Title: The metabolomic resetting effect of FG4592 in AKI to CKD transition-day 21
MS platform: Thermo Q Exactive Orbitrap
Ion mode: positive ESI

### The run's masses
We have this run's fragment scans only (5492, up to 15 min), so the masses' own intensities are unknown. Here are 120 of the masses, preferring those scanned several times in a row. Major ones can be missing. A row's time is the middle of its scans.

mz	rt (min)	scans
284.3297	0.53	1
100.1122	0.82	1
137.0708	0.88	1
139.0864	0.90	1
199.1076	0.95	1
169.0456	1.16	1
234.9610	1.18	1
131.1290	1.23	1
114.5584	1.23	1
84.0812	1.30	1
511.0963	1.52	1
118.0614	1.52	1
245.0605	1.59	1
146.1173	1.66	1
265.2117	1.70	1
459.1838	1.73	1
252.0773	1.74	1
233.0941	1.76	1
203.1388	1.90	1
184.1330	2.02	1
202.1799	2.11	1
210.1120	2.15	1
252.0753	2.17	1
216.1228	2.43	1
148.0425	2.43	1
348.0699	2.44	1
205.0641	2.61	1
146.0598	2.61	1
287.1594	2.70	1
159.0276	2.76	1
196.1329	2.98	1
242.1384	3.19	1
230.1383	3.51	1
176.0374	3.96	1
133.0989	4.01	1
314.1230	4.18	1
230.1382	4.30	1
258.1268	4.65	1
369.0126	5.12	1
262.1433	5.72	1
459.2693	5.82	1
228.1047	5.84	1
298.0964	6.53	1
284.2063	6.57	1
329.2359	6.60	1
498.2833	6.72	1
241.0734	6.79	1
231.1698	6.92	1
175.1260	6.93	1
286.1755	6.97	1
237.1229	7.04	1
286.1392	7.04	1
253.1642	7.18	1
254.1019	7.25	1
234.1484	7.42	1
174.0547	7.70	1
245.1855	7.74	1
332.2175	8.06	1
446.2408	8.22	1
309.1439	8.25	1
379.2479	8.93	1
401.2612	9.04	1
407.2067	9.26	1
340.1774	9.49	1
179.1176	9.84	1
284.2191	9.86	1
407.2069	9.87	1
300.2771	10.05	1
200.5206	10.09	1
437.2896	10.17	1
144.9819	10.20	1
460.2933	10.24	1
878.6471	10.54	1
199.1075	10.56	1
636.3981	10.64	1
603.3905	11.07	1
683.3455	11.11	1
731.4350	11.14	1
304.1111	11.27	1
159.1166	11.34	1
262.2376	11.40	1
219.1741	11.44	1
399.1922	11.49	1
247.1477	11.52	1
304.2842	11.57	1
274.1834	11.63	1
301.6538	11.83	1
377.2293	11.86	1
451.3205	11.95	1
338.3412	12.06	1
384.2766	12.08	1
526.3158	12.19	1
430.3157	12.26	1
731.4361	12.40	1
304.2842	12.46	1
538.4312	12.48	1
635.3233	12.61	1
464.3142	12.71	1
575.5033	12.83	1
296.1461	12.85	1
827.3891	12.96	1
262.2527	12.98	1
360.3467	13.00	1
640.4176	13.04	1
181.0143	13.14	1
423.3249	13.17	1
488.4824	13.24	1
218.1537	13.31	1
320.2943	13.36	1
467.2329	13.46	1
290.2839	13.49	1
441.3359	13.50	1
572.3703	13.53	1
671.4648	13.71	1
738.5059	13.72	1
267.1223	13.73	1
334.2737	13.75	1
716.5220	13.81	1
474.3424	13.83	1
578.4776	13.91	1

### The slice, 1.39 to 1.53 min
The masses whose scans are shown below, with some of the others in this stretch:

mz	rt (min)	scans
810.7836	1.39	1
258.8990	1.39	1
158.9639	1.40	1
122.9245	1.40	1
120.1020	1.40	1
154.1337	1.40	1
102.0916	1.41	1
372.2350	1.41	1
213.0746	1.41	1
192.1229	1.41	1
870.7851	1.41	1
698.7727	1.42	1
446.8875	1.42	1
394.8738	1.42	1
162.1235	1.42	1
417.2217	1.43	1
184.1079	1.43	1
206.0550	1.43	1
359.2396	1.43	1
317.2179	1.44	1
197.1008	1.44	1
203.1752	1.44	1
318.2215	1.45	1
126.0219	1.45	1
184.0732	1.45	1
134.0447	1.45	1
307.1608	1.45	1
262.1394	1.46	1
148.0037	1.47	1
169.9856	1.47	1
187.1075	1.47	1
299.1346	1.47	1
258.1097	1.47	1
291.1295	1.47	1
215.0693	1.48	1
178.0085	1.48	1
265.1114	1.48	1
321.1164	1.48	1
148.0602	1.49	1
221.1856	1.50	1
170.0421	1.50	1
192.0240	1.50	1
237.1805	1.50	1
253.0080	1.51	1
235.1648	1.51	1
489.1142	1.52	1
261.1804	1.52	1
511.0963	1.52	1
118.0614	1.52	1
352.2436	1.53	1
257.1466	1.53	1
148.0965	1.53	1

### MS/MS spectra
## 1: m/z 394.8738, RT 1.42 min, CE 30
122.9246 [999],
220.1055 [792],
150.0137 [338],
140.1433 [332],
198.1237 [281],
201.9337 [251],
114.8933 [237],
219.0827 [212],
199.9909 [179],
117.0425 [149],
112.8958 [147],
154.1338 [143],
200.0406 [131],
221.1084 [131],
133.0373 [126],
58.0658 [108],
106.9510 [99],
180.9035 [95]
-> Low-mass fragments fit 154.1338 C8H16N3+, 140.1433 C9H18N+, 58.0658 C3H8N+.

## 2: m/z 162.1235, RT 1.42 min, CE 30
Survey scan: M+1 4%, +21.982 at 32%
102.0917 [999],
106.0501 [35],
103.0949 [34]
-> Ion formula C6H16N3O2+; adduct and structure open.
Peak assignments:
102.0917: C5H12NO+

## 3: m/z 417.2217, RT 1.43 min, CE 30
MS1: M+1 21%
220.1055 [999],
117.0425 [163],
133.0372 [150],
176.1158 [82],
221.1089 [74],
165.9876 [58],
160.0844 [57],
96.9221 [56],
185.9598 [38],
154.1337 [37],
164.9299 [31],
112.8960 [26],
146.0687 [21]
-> Tentative composition C18H30N6NaO4+.
Peak assignments:
117.0425: C5H6N2Na+
133.0372: C5H6N2NaO+
160.0844: C7H11N3Na+
176.1158: C8H15N3Na+

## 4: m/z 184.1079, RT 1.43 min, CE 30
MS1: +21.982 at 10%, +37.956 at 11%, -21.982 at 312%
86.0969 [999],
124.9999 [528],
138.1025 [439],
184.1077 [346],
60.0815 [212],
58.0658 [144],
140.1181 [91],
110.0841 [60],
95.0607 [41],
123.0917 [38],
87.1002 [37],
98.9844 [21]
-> C8H14N3O2+; most likely C8H13N3O2 as [M+H]+. No structure assigned.
Peak assignments:
58.0658: C3H8N+
60.0815: C3H10N+
86.0969: C5H12N+
95.0607: C5H7N2+
138.1025: C7H12N3+
140.1181: C7H14N3+
184.1077: C8H14N3O2+ precursor

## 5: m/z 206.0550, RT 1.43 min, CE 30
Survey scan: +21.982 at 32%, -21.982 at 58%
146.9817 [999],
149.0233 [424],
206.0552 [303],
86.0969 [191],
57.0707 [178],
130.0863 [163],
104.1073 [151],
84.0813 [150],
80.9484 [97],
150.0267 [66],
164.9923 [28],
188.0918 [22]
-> [M+Na]+ of C5H14NO4P, probably Phosphocholine, C[N+](C)(C)CCOP(=O)([O-])O.
Ranked candidates for C5H14NO4P [M+Na]+:
73% Phosphocholine, C[N+](C)(C)CCOP(=O)([O-])O
27% something else
Peak assignments:
57.0707: C4H9+
84.0813: C5H10N+
86.0969: C5H12N+
104.1073: C5H14NO+ choline
146.9817: C2H5NaO4P+
206.0552: C5H14NNaO4P+ precursor

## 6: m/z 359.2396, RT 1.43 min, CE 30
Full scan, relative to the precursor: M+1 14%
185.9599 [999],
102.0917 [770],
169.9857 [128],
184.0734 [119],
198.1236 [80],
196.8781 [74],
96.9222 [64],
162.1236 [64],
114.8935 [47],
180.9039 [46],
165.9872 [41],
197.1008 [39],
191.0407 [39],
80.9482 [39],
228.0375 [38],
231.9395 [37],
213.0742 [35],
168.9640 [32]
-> Low-mass fragments fit 162.1236 C6H16N3O2+, 102.0917 C5H12NO+.

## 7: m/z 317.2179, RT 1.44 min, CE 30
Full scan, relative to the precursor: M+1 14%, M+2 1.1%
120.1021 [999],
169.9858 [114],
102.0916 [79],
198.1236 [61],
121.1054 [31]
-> Tentative composition C14H29N4O4+.
Peak assignments:
102.0916: C5H12NO+
120.1021: C5H14NO2+
198.1236: C9H16N3O2+

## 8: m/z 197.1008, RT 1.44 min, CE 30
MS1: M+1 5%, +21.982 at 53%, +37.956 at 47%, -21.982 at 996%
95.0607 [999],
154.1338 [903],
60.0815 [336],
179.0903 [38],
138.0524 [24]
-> C6H14N4NaO2+; most likely C6H14N4O2 as [M+Na]+. No structure assigned.
Ranked candidates for C6H14N4O2 [M+Na]+:
48% Arginine, NC(N)=NCCCC(N)C(=O)O
52% something else
Peak assignments:
60.0815: C3H10N+
95.0607: C5H7N2+

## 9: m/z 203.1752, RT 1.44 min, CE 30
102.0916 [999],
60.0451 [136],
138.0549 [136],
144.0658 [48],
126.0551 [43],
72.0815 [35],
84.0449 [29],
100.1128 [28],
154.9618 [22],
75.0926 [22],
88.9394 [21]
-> Ion formula C10H23N2O2+; adduct and structure open.
Peak assignments:
60.0451: C2H6NO+
102.0916: C5H12NO+

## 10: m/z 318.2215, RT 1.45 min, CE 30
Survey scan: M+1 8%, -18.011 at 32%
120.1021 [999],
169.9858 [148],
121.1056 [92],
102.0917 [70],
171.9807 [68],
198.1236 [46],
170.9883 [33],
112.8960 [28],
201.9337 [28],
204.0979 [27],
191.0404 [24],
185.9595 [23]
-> Low-mass fragments fit 120.1021 C5H14NO2+, 102.0917 C5H12NO+.

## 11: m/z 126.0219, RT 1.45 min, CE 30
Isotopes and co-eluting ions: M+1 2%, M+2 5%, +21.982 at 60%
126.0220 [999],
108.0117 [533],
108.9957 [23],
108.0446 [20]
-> C2H7NO3S, seen as [M+H]+; assigned to Taurine, NCCS(=O)(=O)O.
Ranked candidates for C2H7NO3S [M+H]+:
96% Taurine, NCCS(=O)(=O)O
4% something else
Peak assignments:
108.0117: C2H6NO2S+
108.9957: C2H5O3S+
126.0220: C2H8NO3S+ precursor

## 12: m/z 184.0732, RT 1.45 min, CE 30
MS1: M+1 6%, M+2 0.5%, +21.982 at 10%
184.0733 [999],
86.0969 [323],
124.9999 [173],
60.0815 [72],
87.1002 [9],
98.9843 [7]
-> Comes out with scan 5, and together they fit one molecule, C5H14NO4P, as [M+Na]+ there and [M+H]+ here. The ion is then C5H15NO4P+.
Peak assignments:
60.0815: C3H10N+
86.0969: C5H12N+
124.9999: C2H6O4P+
184.0733: C5H15NO4P+ precursor

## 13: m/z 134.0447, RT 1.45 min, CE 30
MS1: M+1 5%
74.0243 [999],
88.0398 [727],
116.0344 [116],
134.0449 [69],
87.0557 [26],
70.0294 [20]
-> Ion formula C4H8NO4+; adduct and structure open. Likely class: Carboxylic acids and derivatives.
Peak assignments:
74.0243: C2H4NO2+
88.0398: C3H6NO2+
116.0344: C4H6NO3+
134.0449: C4H8NO4+ precursor

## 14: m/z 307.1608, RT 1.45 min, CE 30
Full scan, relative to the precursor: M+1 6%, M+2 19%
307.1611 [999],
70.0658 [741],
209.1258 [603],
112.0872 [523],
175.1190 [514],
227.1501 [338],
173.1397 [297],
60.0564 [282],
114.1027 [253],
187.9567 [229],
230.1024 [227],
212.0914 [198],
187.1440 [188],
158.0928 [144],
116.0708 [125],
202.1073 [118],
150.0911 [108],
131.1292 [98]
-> C11H23N4O6+; most likely C11H22N4O6 as [M+H]+. No structure assigned.
Peak assignments:
70.0658: C4H8N+
112.0872: C5H10N3+
114.1027: C5H12N3+
116.0708: C5H10NO2+
131.1292: C5H15N4+
150.0911: C9H12NO+
158.0928: C6H12N3O2+
173.1397: C7H17N4O+
175.1190: C6H15N4O2+
187.1440: C9H19N2O2+
202.1073: C9H16NO4+
209.1258: C6H17N4O4+
212.0914: C10H14NO4+
227.1501: C10H19N4O2+
230.1024: C10H16NO5+
307.1611: C11H23N4O6+ precursor

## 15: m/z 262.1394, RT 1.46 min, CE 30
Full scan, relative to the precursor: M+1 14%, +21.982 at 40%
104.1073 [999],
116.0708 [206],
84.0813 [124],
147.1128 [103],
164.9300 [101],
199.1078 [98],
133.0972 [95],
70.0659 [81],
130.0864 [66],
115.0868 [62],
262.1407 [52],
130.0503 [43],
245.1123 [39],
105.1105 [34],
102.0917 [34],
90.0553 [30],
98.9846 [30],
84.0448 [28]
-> Tentative composition C10H20N3O5+.
Ranked candidates for C10H19N3O5 [M+H]+:
19% N5-((S)-4-Amino-1-carboxybutyl)-glutamine, NCCCC(NC(=O)CCC(N)C(=O)O)C(=O)O
10% NCCCC(NC(=O)C(N)CCC(=O)O)C(=O)O
4% NC(CCCNC(=O)CCC(N)C(=O)O)C(=O)O
3% Aspartylysine, NCCCCC(NC(=O)CC(N)C(=O)O)C(=O)O
64% something else
Peak assignments:
70.0659: C4H8N+
84.0813: C5H10N+
104.1073: C5H14NO+
115.0868: C5H11N2O+
116.0708: C5H10NO2+
130.0503: C5H8NO3+
130.0864: C6H12NO2+
133.0972: C5H13N2O2+
147.1128: C6H15N2O2+
199.1078: C9H15N2O3+
262.1407: C10H20N3O5+ precursor

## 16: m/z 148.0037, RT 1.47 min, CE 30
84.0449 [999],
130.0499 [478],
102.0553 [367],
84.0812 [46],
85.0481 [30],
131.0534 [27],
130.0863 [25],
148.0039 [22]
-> Elutes with scan 11, and the two masses fit one molecule, C2H7NO3S, as [M+H]+ there and [M+Na]+ here. That would make the ion C2H7NNaO3S+.

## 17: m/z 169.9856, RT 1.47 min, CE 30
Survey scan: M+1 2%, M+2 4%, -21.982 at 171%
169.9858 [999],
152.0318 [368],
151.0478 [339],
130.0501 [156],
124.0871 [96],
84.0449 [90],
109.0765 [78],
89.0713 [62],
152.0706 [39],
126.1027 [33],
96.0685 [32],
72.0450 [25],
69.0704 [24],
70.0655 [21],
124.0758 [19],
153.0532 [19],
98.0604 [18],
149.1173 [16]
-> Comes out with scan 11, and the two masses fit one molecule, C2H7NO3S, as [M+H]+ there and [M+2Na-H]+ here. From this scan alone: Not annotated.

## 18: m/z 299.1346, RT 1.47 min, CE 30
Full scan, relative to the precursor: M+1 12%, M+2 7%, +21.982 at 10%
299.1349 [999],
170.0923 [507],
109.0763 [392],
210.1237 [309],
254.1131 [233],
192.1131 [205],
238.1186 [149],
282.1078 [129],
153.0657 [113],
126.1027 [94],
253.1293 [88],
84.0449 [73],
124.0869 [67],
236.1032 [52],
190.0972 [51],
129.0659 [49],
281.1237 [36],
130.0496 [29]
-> C12H19N4O5+; most likely C12H18N4O5 as [M+H]+. No structure assigned. Likely class: Carboxylic acids and derivatives.
Ranked candidates for C12H18N4O5 [M+H]+:
15% Cn1cncc1CC(NC(=O)CCC(N)C(=O)O)C(=O)O (in silico)
85% something else
Peak assignments:
84.0449: C4H6NO+
109.0763: C6H9N2+
124.0869: C6H10N3+
126.1027: C6H12N3+
129.0659: C5H9N2O2+
130.0496: C5H8NO3+
153.0657: C7H9N2O2+
170.0923: C7H12N3O2+
190.0972: C10H12N3O+
192.1131: C10H14N3O+
210.1237: C10H16N3O2+
236.1032: C11H14N3O3+
238.1186: C11H16N3O3+
253.1293: C11H17N4O3+
299.1349: C12H19N4O5+ precursor

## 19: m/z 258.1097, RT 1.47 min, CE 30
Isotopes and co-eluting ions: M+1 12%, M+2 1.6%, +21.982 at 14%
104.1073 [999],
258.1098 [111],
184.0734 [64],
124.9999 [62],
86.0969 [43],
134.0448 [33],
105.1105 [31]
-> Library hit: Glycero-3-phosphocholine; C8H20NO6P; [M+H]+; C[N+](C)(C)CCOP(=O)([O-])OCC(O)CO.
Peak assignments:
86.0969: C5H12N+
104.1073: C5H14NO+
124.9999: C2H6O4P+
184.0734: C5H15NO4P+
258.1098: C8H21NO6P+ precursor

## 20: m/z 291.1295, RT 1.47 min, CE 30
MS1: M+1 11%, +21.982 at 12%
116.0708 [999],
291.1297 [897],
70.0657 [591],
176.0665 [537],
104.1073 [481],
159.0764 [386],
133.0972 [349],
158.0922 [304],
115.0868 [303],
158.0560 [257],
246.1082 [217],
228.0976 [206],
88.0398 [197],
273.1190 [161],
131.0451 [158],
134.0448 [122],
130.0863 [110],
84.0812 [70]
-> C10H18N4O6, seen as [M+H]+; assigned to Argininosuccinic acid, N=C(NCCCC(N)C(=O)O)NC(CC(=O)O)C(=O)O. Likely class: Carboxylic acids and derivatives.
Ranked candidates for C10H18N4O6 [M+H]+:
99% Argininosuccinic acid, N=C(NCCCC(N)C(=O)O)NC(CC(=O)O)C(=O)O
1% something else
Peak assignments:
70.0657: C4H8N+
84.0812: C5H10N+
88.0398: C3H6NO2+
104.1073: C5H14NO+
115.0868: C5H11N2O+
116.0708: C5H10NO2+ (*CCCC(N)C(=O)O)
130.0863: C6H12NO2+
131.0451: C4H7N2O3+
133.0972: C5H13N2O2+ (*NCCCC(N)C(=O)O)
134.0448: C4H8NO4+ (*NC(CC(=O)O)C(=O)O)
158.0560: C5H8N3O3+
158.0922: C6H12N3O2+ (*C(=N)NCCCC(N)C(=O)O)
159.0764: C6H11N2O3+
176.0665: C5H10N3O4+ (*NC(=N)NC(CC(=O)O)C(=O)O)
228.0976: C9H14N3O4+
246.1082: C9H16N3O5+
273.1190: C10H17N4O5+
291.1297: C10H19N4O6+ precursor

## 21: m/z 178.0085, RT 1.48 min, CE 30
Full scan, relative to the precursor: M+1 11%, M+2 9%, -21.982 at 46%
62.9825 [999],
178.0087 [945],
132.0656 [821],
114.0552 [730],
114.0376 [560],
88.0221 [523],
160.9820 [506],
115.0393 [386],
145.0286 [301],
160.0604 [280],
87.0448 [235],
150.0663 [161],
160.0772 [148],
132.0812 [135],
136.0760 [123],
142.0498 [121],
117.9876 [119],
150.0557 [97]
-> Neutral losses: NH3 to 160.9820, C2H4O2 to 117.9876.

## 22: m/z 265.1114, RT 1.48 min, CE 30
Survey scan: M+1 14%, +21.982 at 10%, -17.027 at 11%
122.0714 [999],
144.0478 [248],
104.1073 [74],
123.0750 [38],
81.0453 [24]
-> Ion formula C12H17N4OS+; adduct and structure open. Likely class: Diazines.
Peak assignments:
122.0714: C6H8N3+
144.0478: C6H10NOS+

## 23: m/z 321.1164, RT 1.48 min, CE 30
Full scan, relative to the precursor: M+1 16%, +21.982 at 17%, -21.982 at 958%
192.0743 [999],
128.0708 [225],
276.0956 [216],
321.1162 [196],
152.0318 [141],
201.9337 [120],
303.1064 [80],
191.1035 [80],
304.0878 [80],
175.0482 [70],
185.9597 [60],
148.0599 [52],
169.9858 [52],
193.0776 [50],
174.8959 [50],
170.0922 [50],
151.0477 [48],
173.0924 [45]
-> Comes out with scan 18, and the two masses fit one molecule, C12H18N4O5, as [M+H]+ there and [M+Na]+ here. So this ion is probably C12H18N4NaO5+.
Ranked candidates for C12H18N4O5 [M+Na]+:
9% Cn1cncc1CC(NC(=O)CCC(N)C(=O)O)C(=O)O (in silico)
4% COC(=O)C(Cc1cnc[nH]1)NC(=O)CCC(N)C(=O)O
87% something else
Peak assignments:
128.0708: C6H10NO2+
148.0599: C5H10NO4+
151.0477: C5H8N2NaO2+
152.0318: C5H7NNaO3+
170.0922: C7H12N3O2+
173.0924: C7H13N2O3+
175.0482: C7H8N2NaO2+
191.1035: C7H15N2O4+
192.0743: C7H11N3NaO2+
276.0956: C11H15N3NaO4+
303.1064: C12H16N4NaO4+
321.1162: C12H18N4NaO5+ precursor

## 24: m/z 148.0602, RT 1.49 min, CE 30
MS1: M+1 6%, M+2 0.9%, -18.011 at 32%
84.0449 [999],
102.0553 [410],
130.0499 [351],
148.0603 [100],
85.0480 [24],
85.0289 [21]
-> Neutral formula C5H9NO4 ([M+H]+); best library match glutamic acid, SMILES NC(CCC(=O)O)C(=O)O.
Peak assignments:
84.0449: C4H6NO+
85.0289: C4H5O2+
102.0553: C4H8NO2+
130.0499: C5H8NO3+
148.0603: C5H10NO4+ precursor

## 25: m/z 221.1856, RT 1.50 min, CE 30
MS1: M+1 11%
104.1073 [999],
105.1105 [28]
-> Tentative composition C10H25N2O3+. This ion alone may not settle the call.
Peak assignments:
104.1073: C5H14NO+

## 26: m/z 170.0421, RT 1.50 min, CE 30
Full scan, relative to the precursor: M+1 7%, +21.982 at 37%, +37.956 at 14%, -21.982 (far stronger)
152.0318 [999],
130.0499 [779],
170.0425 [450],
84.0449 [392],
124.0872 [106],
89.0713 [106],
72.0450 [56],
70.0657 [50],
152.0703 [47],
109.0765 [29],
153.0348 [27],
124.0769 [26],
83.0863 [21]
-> Tentatively glutamic acid, NC(CCC(=O)O)C(=O)O (C5H9NO4, [M+Na]+).
Ranked candidates for C5H9NO4 [M+Na]+:
53% glutamic acid, NC(CCC(=O)O)C(=O)O
4% N-acetylserine, CC(=O)NC(CO)C(=O)O
43% something else
Peak assignments:
72.0450: C3H6NO+
84.0449: C4H6NO+
130.0499: C5H8NO3+
152.0318: C5H7NNaO3+
170.0425: C5H9NNaO4+ precursor

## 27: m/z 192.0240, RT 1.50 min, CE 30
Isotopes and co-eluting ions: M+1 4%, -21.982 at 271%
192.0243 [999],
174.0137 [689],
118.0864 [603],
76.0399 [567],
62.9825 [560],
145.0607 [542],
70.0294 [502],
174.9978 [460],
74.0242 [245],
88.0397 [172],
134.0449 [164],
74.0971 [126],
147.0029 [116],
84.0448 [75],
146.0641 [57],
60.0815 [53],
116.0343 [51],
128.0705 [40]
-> Elutes with scan 26, and the two masses fit one molecule, C5H9NO4, as [M+Na]+ there and [M+2Na-H]+ here. From this scan alone: Neutral losses: NH3 to 174.9978, H2O to 174.0137, CH3NO to 147.0029, C5H7NO3 to 62.9825.

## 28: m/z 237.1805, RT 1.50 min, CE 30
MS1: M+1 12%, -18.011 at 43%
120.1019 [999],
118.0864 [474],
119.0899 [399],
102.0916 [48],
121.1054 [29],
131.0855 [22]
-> Low-mass fragments fit 120.1019 C5H14NO2+, 118.0864 C5H12NO2+.

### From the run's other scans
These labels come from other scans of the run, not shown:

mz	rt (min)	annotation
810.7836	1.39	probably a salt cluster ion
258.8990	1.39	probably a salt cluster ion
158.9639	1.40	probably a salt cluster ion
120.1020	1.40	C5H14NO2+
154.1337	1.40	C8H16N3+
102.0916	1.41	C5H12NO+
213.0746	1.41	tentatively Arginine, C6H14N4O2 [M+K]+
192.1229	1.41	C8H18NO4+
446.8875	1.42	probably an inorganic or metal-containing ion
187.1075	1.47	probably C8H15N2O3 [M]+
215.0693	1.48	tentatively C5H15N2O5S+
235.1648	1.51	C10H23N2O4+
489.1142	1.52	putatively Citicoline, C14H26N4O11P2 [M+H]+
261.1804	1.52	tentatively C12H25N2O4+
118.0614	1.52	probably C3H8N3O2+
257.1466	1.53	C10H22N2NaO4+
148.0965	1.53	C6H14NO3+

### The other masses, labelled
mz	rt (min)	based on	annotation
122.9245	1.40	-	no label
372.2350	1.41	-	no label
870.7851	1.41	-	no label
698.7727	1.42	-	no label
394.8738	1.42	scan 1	no label
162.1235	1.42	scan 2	C6H16N3O2+
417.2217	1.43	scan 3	tentatively C18H30N6NaO4+
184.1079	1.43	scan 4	probably C8H13N3O2 [M+H]+
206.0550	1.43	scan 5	likely Phosphocholine, C5H14NO4P [M+Na]+
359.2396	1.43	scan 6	no label
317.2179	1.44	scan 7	tentatively C14H29N4O4+
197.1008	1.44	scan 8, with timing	probably [M+Na]+ of the molecule that gives 213.0746 (tentatively Arginine)
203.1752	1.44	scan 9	C10H23N2O2+
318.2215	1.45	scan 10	no label
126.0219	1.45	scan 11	Taurine, C2H7NO3S [M+H]+
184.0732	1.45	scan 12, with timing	probably [M+H]+ of the molecule that gives 206.0550 (likely Phosphocholine)
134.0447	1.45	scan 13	C4H8NO4+
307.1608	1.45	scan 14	probably C11H22N4O6 [M+H]+
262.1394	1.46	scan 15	tentatively C10H20N3O5+
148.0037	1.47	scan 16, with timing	probably [M+Na]+ of the molecule that gives 126.0219 (Taurine)
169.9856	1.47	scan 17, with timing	probably [M+2Na-H]+ of the molecule that gives 126.0219 (Taurine)
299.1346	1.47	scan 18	probably C12H18N4O5 [M+H]+
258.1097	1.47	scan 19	putatively Glycero-3-phosphocholine, C8H20NO6P [M+H]+
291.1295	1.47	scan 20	Argininosuccinic acid, C10H18N4O6 [M+H]+
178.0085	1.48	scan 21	no label
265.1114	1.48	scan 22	C12H17N4OS+
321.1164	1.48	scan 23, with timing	probably [M+Na]+ of the molecule that gives 299.1346 (C12H18N4O5)
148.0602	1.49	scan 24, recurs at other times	putatively glutamic acid, C5H9NO4 [M+H]+ (perhaps background, or a peak's tail)
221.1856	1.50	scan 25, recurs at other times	tentatively C10H25N2O3+ (perhaps background, or a peak's tail)
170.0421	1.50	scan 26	tentatively glutamic acid, C5H9NO4 [M+Na]+
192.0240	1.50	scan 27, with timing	probably [M+2Na-H]+ of the molecule that gives 170.0421 (tentatively glutamic acid)
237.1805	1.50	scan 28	no label
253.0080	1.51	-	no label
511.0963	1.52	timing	probably [M+Na]+ of the molecule that gives 489.1142 (putatively Citicoline)
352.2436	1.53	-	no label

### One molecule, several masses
- At 1.41 min, 2 masses probably come from one molecule, tentatively Arginine (C6H14N4O2): 213.0746 [M+K]+ and 197.1008 [M+Na]+.
- At 1.43 min, 2 masses probably come from one molecule, likely Phosphocholine (C5H14NO4P): 206.0550 [M+Na]+ and 184.0732 [M+H]+.
- At 1.45 min, 3 masses probably come from one molecule, Taurine (C2H7NO3S): 126.0219 [M+H]+, 148.0037 [M+Na]+ and 169.9856 [M+2Na-H]+.
- At 1.47 min, 2 masses probably come from one molecule, C12H18N4O5: 299.1346 [M+H]+ and 321.1164 [M+Na]+.
- At 1.50 min, 2 masses probably come from one molecule, tentatively glutamic acid (C5H9NO4): 170.0421 [M+Na]+ and 192.0240 [M+2Na-H]+.
- At 1.52 min, 2 masses probably come from one molecule, putatively Citicoline (C14H26N4O11P2): 489.1142 [M+H]+ and 511.0963 [M+Na]+.